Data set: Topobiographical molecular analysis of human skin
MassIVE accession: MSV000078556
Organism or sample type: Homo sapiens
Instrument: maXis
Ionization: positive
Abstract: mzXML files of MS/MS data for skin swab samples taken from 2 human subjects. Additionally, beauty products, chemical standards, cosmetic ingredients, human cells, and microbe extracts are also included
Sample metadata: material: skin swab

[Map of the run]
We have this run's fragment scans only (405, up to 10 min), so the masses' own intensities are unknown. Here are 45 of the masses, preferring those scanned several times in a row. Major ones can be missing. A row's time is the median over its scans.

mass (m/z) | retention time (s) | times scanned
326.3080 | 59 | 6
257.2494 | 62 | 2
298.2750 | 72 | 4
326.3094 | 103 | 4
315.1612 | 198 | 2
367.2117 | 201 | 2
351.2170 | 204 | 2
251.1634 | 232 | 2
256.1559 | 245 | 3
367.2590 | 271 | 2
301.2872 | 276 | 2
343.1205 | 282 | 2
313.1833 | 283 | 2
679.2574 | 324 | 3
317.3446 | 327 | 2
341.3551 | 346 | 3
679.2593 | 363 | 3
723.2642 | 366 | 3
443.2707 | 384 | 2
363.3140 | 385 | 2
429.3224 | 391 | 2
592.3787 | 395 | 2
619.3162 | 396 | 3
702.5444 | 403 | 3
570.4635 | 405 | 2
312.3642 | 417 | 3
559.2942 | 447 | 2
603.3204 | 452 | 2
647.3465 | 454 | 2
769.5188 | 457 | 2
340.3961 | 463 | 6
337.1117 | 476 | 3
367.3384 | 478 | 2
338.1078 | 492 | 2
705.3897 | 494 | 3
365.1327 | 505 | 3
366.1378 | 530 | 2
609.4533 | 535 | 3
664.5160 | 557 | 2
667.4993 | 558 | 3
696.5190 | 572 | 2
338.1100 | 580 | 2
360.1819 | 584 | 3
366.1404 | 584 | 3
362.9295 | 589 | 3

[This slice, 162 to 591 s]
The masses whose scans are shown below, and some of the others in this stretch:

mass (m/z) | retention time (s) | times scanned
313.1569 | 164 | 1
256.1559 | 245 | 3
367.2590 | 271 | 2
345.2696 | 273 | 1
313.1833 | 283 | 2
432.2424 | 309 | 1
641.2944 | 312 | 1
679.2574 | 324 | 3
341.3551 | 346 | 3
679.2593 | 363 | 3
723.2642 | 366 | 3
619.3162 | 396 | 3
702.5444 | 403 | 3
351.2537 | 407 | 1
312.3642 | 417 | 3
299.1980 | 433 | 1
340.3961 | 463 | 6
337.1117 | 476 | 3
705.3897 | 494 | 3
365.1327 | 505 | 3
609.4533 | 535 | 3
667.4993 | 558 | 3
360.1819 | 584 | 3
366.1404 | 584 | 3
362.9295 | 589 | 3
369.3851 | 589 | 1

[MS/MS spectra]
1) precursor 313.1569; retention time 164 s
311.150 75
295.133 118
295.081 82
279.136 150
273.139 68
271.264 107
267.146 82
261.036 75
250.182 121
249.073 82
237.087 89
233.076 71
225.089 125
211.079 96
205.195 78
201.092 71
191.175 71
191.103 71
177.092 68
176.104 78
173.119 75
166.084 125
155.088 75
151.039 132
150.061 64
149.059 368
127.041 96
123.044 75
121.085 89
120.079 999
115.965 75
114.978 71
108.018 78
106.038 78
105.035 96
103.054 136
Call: Likely formula C18H20N2O3 ([M+H]+, ion C18H21N2O3+).
Fragment ions:
- 103.054: C8H7+
- 120.079: C8H10N+ (C10H11NO3 lost)
- 123.044: C7H7O2+ (C11H14N2O lost)
- 149.059: C9H9O2+ (C9H12N2O lost)
- 151.039: C8H7O3+ (C10H14N2 lost)
- 166.084: C9H12NO2+ (C9H9NO lost)
- 176.104: C11H14NO+ (C7H7NO2 lost)
- 177.092: C11H13O2+ (C7H8N2O lost)
- 191.103: C12H15O2+ (C6H6N2O lost)
- 201.092: C13H13O2+ (C5H8N2O lost)
- 225.089: C15H13O2+ (C3H8N2O lost)
- 237.087: C16H13O2+ (C2H8N2O lost)
- 267.146: C17H19N2O+ (CH2O2 lost)
Structure candidates for C18H20N2O3 [M+H]+, most likely first:
- Phe-Phe, NC(Cc1ccccc1)C(=O)NC(Cc1ccccc1)C(=O)O: 35%
- Cc1ccc(NC(=O)NC(Cc2ccccc2)C(=O)O)cc1C: 4%
- not listed: 61%

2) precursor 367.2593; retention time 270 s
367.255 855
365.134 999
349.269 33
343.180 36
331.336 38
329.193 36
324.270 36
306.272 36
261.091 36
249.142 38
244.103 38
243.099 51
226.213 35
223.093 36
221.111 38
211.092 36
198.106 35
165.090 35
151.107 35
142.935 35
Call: Tentative composition C18H36N2NaO4+. This ion alone may not settle the call.

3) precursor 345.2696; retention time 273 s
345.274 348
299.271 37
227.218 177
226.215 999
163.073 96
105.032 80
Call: [M+H]+ of C18H36N2O4; a weak lead is CCCCCCCCCCCC(=O)NCCN(CCO)CC(=O)O or something close to it. Likely class: Carboxylic acids and derivatives.
Fragment ions:
- 105.032: C7H5O+
- 163.073: C10H11O2+
- 226.215: C14H28NO+ (C4H9NO3 lost)
- 345.274: C18H37N2O4+ precursor

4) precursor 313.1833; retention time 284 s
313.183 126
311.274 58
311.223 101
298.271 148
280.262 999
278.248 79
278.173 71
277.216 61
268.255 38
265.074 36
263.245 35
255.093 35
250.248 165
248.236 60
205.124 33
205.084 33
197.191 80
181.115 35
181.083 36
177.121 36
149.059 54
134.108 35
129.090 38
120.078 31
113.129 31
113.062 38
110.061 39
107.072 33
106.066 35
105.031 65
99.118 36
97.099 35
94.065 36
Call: Tentative composition C15H30NaO3S+. This ion alone may not settle the call. Some main peaks are unassigned, so the spectrum may be mixed.

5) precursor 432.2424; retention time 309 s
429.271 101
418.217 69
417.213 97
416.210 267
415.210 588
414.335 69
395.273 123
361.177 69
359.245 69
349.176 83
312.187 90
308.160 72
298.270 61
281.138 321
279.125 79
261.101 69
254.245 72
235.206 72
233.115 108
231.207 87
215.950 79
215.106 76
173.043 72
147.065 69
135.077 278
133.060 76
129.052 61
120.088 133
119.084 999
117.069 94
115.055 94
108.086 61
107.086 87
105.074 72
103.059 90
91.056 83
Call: Tentative composition C24H34NO6+.
Fragment ions:
- 107.086: C8H11+
- 115.055: C9H7+
- 117.069: C9H9+
- 119.084: C9H11+
- 129.052: C6H9O3+
- 147.065: C6H11O4+
- 173.043: C7H9O5+
- 215.106: C14H15O2+
- 231.207: C17H27+
- 233.115: C14H17O3+ (C10H17NO3 lost)
- 235.206: C16H27O+ (C8H7NO5 lost)
- 281.138: C15H21O5+ (C9H13NO lost)
- 349.176: C23H25O3+
- 361.177: C24H25O3+
- 415.210: C24H31O6+ (NH3 lost)

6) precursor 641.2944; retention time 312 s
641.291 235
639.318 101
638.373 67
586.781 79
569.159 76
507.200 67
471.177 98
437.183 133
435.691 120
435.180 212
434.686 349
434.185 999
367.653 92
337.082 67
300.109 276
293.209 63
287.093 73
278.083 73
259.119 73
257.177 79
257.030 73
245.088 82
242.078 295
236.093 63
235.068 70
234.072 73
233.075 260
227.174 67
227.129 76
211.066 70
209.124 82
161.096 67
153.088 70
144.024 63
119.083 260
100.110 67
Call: Tentative composition C30H50KO12+.
Fragment ions:
- 161.096: C11H13O+
- 227.129: C12H19O4+
- 233.075: C8H18KO5+
- 257.030: C10H9O8+
- 259.119: C12H19O6+
- 287.093: C9H19O10+
- 293.209: C18H29O3+
- 471.177: C17H36KO12+ (C13H14 lost)
- 507.200: C24H36KO9+ (C6H14O3 lost)
- 641.291: C30H50KO12+ precursor

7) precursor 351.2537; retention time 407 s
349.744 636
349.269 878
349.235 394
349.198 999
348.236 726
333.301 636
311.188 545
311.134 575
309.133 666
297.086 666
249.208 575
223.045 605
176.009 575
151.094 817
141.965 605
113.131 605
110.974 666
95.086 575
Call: Tentative composition C19H36NaO4+. This ion alone may not settle the call.

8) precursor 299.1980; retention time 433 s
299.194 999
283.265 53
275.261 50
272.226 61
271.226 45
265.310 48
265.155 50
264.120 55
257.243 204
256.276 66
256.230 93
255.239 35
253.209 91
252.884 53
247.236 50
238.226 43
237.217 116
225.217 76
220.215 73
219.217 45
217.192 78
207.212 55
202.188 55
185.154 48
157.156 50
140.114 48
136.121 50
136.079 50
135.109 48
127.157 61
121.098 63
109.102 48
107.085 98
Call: Tentative composition C18H28NaO2+. This ion alone may not settle the call.

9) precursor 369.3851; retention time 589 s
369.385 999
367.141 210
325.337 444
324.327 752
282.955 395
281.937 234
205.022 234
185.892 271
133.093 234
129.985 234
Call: Tentative composition C23H49N2O+.

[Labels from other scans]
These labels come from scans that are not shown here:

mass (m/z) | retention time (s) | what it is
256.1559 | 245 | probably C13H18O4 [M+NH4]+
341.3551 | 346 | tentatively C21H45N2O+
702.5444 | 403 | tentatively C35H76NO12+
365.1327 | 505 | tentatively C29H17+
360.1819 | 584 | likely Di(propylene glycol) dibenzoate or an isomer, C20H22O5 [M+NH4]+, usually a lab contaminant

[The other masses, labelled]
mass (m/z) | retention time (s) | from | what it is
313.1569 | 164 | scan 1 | probably C18H20N2O3 [M+H]+
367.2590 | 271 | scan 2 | tentatively C18H36N2NaO4+
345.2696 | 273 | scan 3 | tentatively CCCCCCCCCCCC(=O)NCCN(CCO)CC(=O)O or an isomer, C18H36N2O4 [M+H]+, usually a lab contaminant
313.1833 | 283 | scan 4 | tentatively C15H30NaO3S+ (the spectrum may be mixed)
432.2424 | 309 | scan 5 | tentatively C24H34NO6+
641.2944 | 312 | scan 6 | tentatively C30H50KO12+
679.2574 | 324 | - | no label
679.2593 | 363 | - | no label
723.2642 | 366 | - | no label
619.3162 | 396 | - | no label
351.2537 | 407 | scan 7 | tentatively C19H36NaO4+
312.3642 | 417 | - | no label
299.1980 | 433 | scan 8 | tentatively C18H28NaO2+
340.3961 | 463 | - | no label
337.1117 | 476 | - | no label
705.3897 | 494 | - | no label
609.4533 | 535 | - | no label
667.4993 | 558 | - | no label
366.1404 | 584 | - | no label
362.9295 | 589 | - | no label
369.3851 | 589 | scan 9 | tentatively C23H49N2O+